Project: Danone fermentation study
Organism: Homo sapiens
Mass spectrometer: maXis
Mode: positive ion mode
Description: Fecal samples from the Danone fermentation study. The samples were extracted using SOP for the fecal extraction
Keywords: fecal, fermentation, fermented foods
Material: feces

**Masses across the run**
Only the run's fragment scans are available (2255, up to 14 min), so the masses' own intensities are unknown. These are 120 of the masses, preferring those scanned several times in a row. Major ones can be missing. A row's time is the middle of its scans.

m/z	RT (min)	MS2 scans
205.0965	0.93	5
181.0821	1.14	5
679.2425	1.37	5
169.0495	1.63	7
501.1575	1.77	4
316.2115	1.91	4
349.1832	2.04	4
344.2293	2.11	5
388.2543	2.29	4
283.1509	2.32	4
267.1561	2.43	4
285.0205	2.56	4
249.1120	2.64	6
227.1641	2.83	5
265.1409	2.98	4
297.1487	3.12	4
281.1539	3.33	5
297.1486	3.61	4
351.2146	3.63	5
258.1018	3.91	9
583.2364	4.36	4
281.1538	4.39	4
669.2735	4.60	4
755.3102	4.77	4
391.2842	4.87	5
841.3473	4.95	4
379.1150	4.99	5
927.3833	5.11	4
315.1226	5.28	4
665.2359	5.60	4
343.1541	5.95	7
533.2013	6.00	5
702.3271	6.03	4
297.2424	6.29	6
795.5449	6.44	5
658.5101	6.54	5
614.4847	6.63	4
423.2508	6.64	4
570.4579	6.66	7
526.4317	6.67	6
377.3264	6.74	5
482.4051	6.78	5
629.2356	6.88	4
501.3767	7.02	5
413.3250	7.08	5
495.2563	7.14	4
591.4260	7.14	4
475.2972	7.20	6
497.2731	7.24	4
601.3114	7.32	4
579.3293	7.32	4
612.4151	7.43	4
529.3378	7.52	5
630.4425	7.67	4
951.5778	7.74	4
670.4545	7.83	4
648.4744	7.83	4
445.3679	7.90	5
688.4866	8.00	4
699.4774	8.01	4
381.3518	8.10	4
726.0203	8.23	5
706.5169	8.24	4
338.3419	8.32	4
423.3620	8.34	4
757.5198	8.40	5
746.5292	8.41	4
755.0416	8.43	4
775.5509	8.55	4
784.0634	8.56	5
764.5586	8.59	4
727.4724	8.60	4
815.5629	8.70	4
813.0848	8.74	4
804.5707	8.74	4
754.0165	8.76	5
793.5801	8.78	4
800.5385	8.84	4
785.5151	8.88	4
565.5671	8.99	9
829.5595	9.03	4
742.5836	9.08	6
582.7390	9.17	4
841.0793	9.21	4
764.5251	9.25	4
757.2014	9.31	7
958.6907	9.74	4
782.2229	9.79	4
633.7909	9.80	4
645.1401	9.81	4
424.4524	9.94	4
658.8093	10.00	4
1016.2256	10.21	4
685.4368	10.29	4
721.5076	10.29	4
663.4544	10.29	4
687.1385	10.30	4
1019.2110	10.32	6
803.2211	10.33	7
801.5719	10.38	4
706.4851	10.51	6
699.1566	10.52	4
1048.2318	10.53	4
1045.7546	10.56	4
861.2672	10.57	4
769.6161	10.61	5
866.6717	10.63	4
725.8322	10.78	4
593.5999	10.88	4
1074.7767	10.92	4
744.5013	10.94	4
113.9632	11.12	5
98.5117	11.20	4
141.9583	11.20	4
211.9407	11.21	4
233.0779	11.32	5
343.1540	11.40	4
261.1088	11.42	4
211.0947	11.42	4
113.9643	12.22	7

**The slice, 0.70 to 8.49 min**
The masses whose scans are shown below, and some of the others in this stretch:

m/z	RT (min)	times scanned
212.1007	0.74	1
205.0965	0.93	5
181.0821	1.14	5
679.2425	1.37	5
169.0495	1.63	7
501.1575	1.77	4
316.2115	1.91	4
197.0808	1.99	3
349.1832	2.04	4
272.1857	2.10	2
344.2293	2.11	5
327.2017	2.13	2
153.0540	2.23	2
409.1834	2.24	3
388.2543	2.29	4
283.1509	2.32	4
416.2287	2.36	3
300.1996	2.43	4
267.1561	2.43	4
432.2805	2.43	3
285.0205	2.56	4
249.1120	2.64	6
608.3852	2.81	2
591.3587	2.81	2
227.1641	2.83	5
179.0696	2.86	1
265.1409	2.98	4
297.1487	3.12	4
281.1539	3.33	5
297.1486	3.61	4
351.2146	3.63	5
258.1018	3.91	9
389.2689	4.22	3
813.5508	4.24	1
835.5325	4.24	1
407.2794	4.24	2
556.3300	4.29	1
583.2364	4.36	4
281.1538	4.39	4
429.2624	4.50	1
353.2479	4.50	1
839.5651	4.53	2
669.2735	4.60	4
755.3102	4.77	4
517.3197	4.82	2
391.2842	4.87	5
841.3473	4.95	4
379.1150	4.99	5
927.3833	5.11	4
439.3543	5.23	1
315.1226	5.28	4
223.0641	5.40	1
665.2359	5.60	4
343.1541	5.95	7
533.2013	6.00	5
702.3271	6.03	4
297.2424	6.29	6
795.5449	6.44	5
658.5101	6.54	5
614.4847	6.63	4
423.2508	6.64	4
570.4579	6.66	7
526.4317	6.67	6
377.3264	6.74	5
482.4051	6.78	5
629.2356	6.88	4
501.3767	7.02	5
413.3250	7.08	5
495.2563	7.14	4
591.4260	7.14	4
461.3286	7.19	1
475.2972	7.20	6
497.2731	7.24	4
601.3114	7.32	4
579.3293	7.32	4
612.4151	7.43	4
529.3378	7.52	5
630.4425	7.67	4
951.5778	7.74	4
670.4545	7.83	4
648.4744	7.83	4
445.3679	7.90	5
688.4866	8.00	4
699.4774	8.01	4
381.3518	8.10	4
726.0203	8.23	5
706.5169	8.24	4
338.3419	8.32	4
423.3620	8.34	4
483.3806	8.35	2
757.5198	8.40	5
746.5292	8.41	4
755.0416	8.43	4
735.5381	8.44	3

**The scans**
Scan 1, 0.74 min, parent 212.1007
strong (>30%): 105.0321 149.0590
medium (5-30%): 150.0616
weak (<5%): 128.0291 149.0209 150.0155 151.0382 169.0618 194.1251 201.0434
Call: [M+H]+ of C11H14O4, probably 2-(2-Hydroxyethoxy)ethyl benzoate, O=C(OCCOCCO)c1ccccc1. Likely class: Benzene and substituted derivatives. What was isolated is the M+1 isotope of that ion.

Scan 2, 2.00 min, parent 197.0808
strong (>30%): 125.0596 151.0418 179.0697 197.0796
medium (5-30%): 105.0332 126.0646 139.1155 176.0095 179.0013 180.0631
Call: C10H13O4+; most likely C10H12O4 as [M+H]+. No structure assigned.
Chance of each structure for C10H12O4 [M+H]+: beta-Hydroxypropiovanillone, COc1cc(C(=O)CCO)ccc1O 0.13; none of these 0.87
Peaks: 105.0332 C7H5O+ (loss of C3H8O3); 125.0596 C7H9O2+ (loss of C3H4O2); 179.0697 C10H11O3+ (loss of H2O); 197.0796 C10H13O4+ precursor

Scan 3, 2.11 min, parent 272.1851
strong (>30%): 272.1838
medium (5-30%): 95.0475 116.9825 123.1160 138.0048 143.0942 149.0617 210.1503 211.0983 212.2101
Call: Tentative composition C14H26NO4+. This scan alone may not settle the call.

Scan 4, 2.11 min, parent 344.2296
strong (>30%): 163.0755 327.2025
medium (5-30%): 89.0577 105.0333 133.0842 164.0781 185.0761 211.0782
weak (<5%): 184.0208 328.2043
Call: Tentatively heptaethylene glycol, OCCOCCOCCOCCOCCOCCOCCO (C14H30O8, [M+NH4]+). This scan alone may not settle the call.
Chance of each structure for C14H30O8 [M+NH4]+: heptaethylene glycol, OCCOCCOCCOCCOCCOCCOCCO 0.52; none of these 0.48
Peaks: 105.0333 C7H5O+; 163.0755 C10H11O2+; 327.2025 C14H31O8+ (loss of NH3)

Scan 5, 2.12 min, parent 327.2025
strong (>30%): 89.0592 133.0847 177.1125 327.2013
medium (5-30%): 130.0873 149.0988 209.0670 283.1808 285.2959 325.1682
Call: Elutes with scan 4, and the two masses fit one molecule, C14H30O8, as [M+NH4]+ there and [M+H]+ here. That would make the ion C14H31O8+.

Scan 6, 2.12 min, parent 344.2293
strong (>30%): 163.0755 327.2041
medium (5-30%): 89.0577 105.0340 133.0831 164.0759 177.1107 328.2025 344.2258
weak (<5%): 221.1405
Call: Tentative composition C14H34NO8+. This scan alone may not settle the call.

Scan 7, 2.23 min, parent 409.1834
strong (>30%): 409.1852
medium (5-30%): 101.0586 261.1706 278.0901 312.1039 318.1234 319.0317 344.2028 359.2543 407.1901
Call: Ion formula C19H30NaO8+; adduct and structure open. Another ion of the same compound would help confirm this.

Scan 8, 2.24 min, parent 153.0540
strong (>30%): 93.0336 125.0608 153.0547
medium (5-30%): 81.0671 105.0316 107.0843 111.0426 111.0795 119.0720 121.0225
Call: Ion formula C8H9O3+; adduct and structure open. This scan alone may not settle the call.

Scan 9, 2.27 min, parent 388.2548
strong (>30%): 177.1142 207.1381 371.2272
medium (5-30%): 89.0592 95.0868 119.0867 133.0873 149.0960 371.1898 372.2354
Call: Tentative composition C16H38NO9+. This scan alone may not settle the call.
Peaks: 89.0592 C4H9O2+; 149.0960 C10H13O+; 177.1142 C11H15NO+•; 207.1381 C13H19O2+; 371.2272 C16H35O9+ (loss of NH3)

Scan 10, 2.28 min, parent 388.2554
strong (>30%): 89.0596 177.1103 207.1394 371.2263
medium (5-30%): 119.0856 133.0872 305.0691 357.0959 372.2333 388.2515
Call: [M+NH4]+ of C16H34O9, probably Octaethylene glycol, OCCOCCOCCOCCOCCOCCOCCOCCO. This scan alone may not settle the call.
Chance of each structure for C16H34O9 [M+NH4]+: Octaethylene glycol, OCCOCCOCCOCCOCCOCCOCCOCCO 0.78; none of these 0.22
Peaks: 89.0596 C4H9O2+ (*CCOCCO); 119.0856 C9H11+; 371.2263 C16H35O9+ (loss of NH3); 388.2515 C16H38NO9+ precursor

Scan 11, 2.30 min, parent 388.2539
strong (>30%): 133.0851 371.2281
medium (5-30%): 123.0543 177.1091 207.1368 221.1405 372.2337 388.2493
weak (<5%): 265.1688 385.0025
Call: [M+NH4]+ of C16H34O9, probably Octaethylene glycol, OCCOCCOCCOCCOCCOCCOCCOCCO. This scan alone may not settle the call.
Chance of each structure for C16H34O9 [M+NH4]+: Octaethylene glycol, OCCOCCOCCOCCOCCOCCOCCOCCO 0.78; none of these 0.22
Peaks: 133.0851 C6H13O3+ (*CCOCCOCCO); 207.1368 C13H19O2+; 371.2281 C16H35O9+ (loss of NH3); 388.2493 C16H38NO9+ precursor

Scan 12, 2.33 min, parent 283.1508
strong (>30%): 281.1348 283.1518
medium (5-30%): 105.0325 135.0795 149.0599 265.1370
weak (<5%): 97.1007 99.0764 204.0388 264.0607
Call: By mass alone: 97.1007 C7H13+.

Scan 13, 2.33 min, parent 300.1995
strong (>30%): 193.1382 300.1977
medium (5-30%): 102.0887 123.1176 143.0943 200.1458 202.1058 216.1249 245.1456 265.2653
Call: By mass alone: 123.1176 C9H15+.

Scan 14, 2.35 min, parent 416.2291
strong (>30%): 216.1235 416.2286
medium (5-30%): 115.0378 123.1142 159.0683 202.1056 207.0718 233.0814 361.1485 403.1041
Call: Tentative composition C20H34NO8+. This scan alone may not settle the call.

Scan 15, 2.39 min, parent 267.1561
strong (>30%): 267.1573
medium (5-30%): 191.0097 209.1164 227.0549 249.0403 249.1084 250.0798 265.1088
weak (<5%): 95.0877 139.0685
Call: Tentative composition C13H24NaO4+. This scan alone may not settle the call.

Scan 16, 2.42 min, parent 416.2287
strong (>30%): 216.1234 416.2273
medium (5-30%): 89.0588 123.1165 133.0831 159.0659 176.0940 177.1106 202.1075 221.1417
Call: C20H34NO8+; most likely C20H33NO8 as [M+H]+. No structure assigned. This scan alone may not settle the call.
Peaks: 89.0588 C4H9O2+; 123.1165 C9H15+; 159.0659 C7H11O4+; 202.1075 C9H16NO4+; 216.1234 C10H18NO4+; 221.1417 C13H19NO2+•; 416.2273 C20H34NO8+ precursor

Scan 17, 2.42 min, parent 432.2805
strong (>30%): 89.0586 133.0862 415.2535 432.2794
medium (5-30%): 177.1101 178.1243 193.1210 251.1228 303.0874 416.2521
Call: Tentatively Nonaethylene glycol, OCCOCCOCCOCCOCCOCCOCCOCCOCCO (C18H38O10, [M+NH4]+). Another ion of the same compound would help confirm this.
Peaks: 89.0586 C4H9O2+; 133.0862 C6H13O3+; 193.1210 C12H17O2+; 415.2535 C18H39O10+ (loss of NH3); 432.2794 C18H42NO10+ precursor

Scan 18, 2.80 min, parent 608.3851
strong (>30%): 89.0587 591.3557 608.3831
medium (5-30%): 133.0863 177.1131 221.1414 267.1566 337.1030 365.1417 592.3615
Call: Ion formula C26H58NO14+; adduct and structure open. Likely class: Organooxygen compounds.
Peaks: 89.0587 C4H9O2+; 133.0863 C6H13O3+; 221.1414 C13H19NO2+•; 591.3557 C26H55O14+ (loss of NH3); 608.3831 C26H58NO14+ precursor

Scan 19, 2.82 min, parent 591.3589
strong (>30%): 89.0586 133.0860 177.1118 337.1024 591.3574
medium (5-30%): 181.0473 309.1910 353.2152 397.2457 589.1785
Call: [M+H]+ of C26H54O14, probably HO-PEG13-OH, OCCOCCOCCOCCOCCOCCOCCOCCOCCOCCOCCOCCOCCO. Likely class: Organooxygen compounds.
Chance of each structure for C26H54O14 [M+H]+: HO-PEG13-OH, OCCOCCOCCOCCOCCOCCOCCOCCOCCOCCOCCOCCOCCO 0.83; none of these 0.17
Peaks: 89.0586 C4H9O2+ (*CCOCCO); 133.0860 C6H13O3+ (*CCOCCOCCO); 177.1118 C8H17O4+ (*CCOCCOCCOCCO); 309.1910 C14H29O7+ (*CCOCCOCCOCCOCCOCCOCCO); 353.2152 C16H33O8+ (*CCOCCOCCOCCOCCOCCOCCOCCO); 591.3574 C26H55O14+ precursor

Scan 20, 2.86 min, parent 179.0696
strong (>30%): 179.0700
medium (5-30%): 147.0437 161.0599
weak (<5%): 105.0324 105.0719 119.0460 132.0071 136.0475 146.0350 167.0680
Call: C10H11O3+; most likely C10H10O3 as [M+H]+. No structure assigned.
Chance of each structure: Coniferyl aldehyde, COc1cc(C=CC=O)ccc1O as [M+H]+ 0.28; Methyl 4-hydroxycinnamate, COC(=O)C=Cc1ccc(O)cc1 as [M+H]+ 0.11; 3-(3-hydroxy-4-methoxyphenyl)prop-2-enal, COc1ccc(C=CC=O)cc1O as [M+H]+ 0.07; 3-(4-hydroxy-3-methoxyphenyl)prop-2-ene-1,1-diol, COc1cc(C=CC(O)O)ccc1O as [M+H-H2O]+ 0.03; none of these 0.51
Peaks: 105.0324 C7H5O+ (loss of C3H6O2); 147.0437 C9H7O2+ (loss of CH4O); 161.0599 C10H9O2+ (loss of H2O); 179.0700 C10H11O3+ precursor

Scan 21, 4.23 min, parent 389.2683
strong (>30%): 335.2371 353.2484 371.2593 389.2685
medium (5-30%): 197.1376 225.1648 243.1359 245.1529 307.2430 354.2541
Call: Ion formula C24H37O4+; adduct and structure open. Likely class: Steroids and steroid derivatives.
Peaks: 245.1529 C16H21O2+ (loss of C8H16O2); 307.2430 C23H31+; 335.2371 C24H31O+ (loss of 3 H2O); 353.2484 C24H33O2+ (loss of 2 H2O); 371.2593 C24H35O3+ (loss of H2O); 389.2685 C24H37O4+ precursor

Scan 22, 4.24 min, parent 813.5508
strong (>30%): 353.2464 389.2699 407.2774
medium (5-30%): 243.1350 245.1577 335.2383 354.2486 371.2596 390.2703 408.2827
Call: Ion formula C48H77O10+; adduct and structure open. Likely class: Steroids and steroid derivatives.
Peaks: 335.2383 C24H31O+; 353.2464 C24H33O2+; 371.2596 C24H35O3+; 389.2699 C24H37O4+; 407.2774 C24H39O5+

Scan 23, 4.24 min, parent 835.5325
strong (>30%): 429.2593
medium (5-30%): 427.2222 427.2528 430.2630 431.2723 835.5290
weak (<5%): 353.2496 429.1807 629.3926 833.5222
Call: Ion formula C48H76NaO10+; adduct and structure open. Likely class: Steroids and steroid derivatives.
Peaks: 427.2222 C27H32NaO3+; 427.2528 C19H39O10+

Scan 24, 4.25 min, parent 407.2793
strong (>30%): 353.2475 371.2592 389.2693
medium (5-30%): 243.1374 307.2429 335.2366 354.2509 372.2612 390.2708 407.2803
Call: Level 3: C24H38O5 | [M+H]+ | 3-alpha-7-beta-12-keto or isomer | CC(CCC(=O)O)C1CCC2C3C(O)CC4CC(O)CCC4(C)C3CC(=O)C12C Ambiguous: 7-Ketodeoxycholic acid (CC(CCC(=O)O)C1CCC2C3C(=O)CC4CC(O)CCC4(C)C3CC(O)C12C) fits too. Class: Lipids and lipid-like molecules / Steroids and steroid derivatives.
Peaks: 307.2429 C23H31+; 335.2366 C24H31O+; 353.2475 C24H33O2+ (loss of 3 H2O); 371.2592 C24H35O3+ (loss of 2 H2O); 389.2693 C24H37O4+ (loss of H2O); 407.2803 C24H39O5+ precursor

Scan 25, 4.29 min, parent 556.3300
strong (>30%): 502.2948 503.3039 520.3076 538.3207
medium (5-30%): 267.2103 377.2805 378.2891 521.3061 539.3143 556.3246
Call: Ion formula C29H50NO7S+; adduct and structure open.
Peaks: 267.2103 C20H27+; 378.2891 C27H38O+•; 502.2948 C26H46O7S+•; 503.3039 C26H47O7S+ (loss of C3H3N); 520.3076 C29H46NO5S+ (loss of 2 H2O); 538.3207 C29H48NO6S+ (loss of H2O); 556.3246 C29H50NO7S+ precursor

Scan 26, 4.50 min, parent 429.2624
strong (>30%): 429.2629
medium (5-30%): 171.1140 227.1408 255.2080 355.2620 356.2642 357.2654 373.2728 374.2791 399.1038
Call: Tentative composition C24H38NaO5+. Another ion of the same compound would help confirm this.
Peaks: 227.1408 C14H20NaO+; 429.2629 C24H38NaO5+ precursor

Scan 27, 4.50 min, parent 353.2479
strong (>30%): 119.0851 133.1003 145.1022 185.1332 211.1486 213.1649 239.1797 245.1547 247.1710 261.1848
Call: Ion formula C24H33O2+; adduct and structure open. Possibly formed in the source.

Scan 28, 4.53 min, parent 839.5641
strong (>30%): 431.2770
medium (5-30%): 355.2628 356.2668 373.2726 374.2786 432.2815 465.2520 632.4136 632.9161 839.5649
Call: Ion formula C48H80NaO10+; adduct and structure open. Likely class: Steroids and steroid derivatives.
Peaks: 355.2628 C24H35O2+; 356.2668 C22H37NaO2+•; 839.5649 C48H80NaO10+ precursor

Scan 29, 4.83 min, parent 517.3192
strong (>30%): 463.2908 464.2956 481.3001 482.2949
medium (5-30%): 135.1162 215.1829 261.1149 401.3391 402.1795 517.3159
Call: Tentative composition C27H49O7S+.

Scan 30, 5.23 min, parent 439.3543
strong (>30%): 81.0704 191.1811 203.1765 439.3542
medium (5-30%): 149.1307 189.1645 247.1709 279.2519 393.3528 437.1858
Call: Tentative composition C28H48NaO2+.

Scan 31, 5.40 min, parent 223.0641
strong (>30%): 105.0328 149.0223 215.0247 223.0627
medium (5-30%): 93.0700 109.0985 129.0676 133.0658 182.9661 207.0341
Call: By mass alone: 93.0700 C7H9+.

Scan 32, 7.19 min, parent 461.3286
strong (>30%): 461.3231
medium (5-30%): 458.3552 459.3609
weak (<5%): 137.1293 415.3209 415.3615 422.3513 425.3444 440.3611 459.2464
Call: Tentative composition C28H45O5+. This scan alone may not settle the call.

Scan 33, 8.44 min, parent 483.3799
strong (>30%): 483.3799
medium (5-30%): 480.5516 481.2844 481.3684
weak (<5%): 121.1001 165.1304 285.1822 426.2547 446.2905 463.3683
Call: Ion formula C30H52NaO3+; adduct and structure open. Another ion of the same compound would help confirm this.

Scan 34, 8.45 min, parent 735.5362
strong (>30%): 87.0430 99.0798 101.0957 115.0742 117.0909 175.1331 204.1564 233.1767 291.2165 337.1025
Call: By mass alone: 87.0430 C4H7O2+.

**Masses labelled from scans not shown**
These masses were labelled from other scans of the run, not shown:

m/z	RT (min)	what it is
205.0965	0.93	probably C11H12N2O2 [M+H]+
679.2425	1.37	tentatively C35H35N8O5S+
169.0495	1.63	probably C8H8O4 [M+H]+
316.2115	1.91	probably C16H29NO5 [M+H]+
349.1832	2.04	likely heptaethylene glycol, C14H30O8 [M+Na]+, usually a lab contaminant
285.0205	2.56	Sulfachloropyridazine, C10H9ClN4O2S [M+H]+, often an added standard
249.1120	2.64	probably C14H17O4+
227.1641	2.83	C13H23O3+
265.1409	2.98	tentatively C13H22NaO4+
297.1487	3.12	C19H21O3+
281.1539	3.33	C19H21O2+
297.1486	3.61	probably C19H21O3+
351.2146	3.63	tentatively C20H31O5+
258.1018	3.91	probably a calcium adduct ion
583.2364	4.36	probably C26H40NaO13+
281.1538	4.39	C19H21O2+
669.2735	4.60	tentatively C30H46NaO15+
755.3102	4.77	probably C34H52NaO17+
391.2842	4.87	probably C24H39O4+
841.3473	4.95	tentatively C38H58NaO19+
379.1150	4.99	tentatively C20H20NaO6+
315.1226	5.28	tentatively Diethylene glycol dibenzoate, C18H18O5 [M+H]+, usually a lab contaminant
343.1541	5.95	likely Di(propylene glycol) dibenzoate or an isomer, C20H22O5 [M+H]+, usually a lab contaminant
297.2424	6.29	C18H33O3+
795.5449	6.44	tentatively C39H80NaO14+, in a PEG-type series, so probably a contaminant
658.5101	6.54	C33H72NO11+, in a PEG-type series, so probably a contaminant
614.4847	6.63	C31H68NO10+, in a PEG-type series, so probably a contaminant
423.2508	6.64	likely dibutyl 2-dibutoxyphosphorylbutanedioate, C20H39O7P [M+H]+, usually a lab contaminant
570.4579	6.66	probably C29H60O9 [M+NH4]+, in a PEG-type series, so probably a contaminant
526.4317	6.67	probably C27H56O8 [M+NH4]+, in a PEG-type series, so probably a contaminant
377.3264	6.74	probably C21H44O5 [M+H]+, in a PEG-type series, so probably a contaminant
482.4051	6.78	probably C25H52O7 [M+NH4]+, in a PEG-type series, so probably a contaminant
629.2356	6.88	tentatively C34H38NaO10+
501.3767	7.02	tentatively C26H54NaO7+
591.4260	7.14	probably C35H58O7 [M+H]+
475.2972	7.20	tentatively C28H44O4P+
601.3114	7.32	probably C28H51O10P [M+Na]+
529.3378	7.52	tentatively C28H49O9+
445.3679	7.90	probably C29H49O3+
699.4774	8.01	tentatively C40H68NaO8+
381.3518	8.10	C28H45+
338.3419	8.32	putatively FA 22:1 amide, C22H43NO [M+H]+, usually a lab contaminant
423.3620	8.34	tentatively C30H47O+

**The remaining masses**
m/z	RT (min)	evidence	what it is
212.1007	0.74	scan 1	perhaps an isotope peak of C11H15O4+
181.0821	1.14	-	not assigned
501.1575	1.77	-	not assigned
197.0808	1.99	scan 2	probably C10H12O4 [M+H]+
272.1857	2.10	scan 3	tentatively C14H26NO4+
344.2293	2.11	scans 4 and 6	tentatively heptaethylene glycol, C14H30O8 [M+NH4]+, usually a lab contaminant
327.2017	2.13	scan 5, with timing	probably [M+H]+ of the molecule that gives 344.2293 (tentatively heptaethylene glycol), usually a lab contaminant
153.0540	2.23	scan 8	probably C8H9O3+
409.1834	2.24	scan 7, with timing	probably C19H30NaO8+, though it may just be [M+K]+ of the molecule that gives 388.2543 (likely Octaethylene glycol), usually a lab contaminant
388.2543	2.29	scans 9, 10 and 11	likely Octaethylene glycol, C16H34O9 [M+NH4]+, usually a lab contaminant
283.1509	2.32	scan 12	not assigned
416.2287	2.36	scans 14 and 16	probably C20H33NO8 [M+H]+
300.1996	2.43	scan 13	not assigned
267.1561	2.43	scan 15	tentatively C13H24NaO4+
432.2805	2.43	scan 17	tentatively Nonaethylene glycol, C18H38O10 [M+NH4]+, usually a lab contaminant
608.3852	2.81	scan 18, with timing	probably [M+NH4]+ of the molecule that gives 591.3587 (likely HO-PEG13-OH), usually a lab contaminant
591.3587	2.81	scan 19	likely HO-PEG13-OH, C26H54O14 [M+H]+, usually a lab contaminant
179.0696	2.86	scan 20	probably C10H10O3 [M+H]+
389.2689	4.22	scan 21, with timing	probably [M+H-H2O]+ of the molecule that gives 407.2794 (tentatively 3-alpha-7-beta-12-keto or an isomer)
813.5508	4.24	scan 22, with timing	probably [2M+H]+ of the molecule that gives 407.2794 (tentatively 3-alpha-7-beta-12-keto or an isomer)
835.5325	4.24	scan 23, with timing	probably [2M+Na]+ of the molecule that gives 407.2794 (tentatively 3-alpha-7-beta-12-keto or an isomer)
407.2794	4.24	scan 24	tentatively 3-alpha-7-beta-12-keto or an isomer, C24H38O5 [M+H]+
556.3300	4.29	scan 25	C29H50NO7S+
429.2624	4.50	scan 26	tentatively C24H38NaO5+
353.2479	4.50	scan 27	probably C24H33O2+
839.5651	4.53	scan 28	C48H80NaO10+
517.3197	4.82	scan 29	tentatively C27H49O7S+
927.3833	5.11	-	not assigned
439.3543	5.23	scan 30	tentatively C28H48NaO2+
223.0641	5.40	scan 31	not assigned
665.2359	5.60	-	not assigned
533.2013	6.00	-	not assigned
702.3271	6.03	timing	probably [2M+NH4]+ of the molecule that gives 343.1541 (likely Di(propylene glycol) dibenzoate or an isomer), usually a lab contaminant
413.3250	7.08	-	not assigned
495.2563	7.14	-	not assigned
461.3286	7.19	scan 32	tentatively C28H45O5+
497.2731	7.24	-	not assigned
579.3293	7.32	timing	probably [M+H]+ of the molecule that gives 601.3114 (C28H51O10P)
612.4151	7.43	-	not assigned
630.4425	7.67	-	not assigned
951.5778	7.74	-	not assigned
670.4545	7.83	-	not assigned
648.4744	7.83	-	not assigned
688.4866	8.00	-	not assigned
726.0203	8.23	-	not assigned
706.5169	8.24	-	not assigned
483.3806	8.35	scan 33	probably C30H52NaO3+
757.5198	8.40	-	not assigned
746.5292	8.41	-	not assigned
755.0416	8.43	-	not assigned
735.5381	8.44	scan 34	not assigned

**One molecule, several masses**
- At 2.11 min, 2 masses probably come from one molecule, tentatively heptaethylene glycol (C14H30O8), usually a lab contaminant: 344.2293 [M+NH4]+ and 327.2017 [M+H]+.
- At 2.81 min, 2 masses probably come from one molecule, likely HO-PEG13-OH (C26H54O14), usually a lab contaminant: 591.3587 [M+H]+ and 608.3852 [M+NH4]+.
- At 4.24 min, 4 masses probably come from one molecule, tentatively 3-alpha-7-beta-12-keto or an isomer (C24H38O5): 407.2794 [M+H]+, 389.2689 [M+H-H2O]+, 813.5508 [2M+H]+ and 835.5325 [2M+Na]+.
- At 5.95 min, 2 masses probably come from one molecule, likely Di(propylene glycol) dibenzoate or an isomer (C20H22O5), usually a lab contaminant: 343.1541 [M+H]+ and 702.3271 [2M+NH4]+.
- At 7.32 min, 2 masses probably come from one molecule, C28H51O10P: 601.3114 [M+Na]+ and 579.3293 [M+H]+.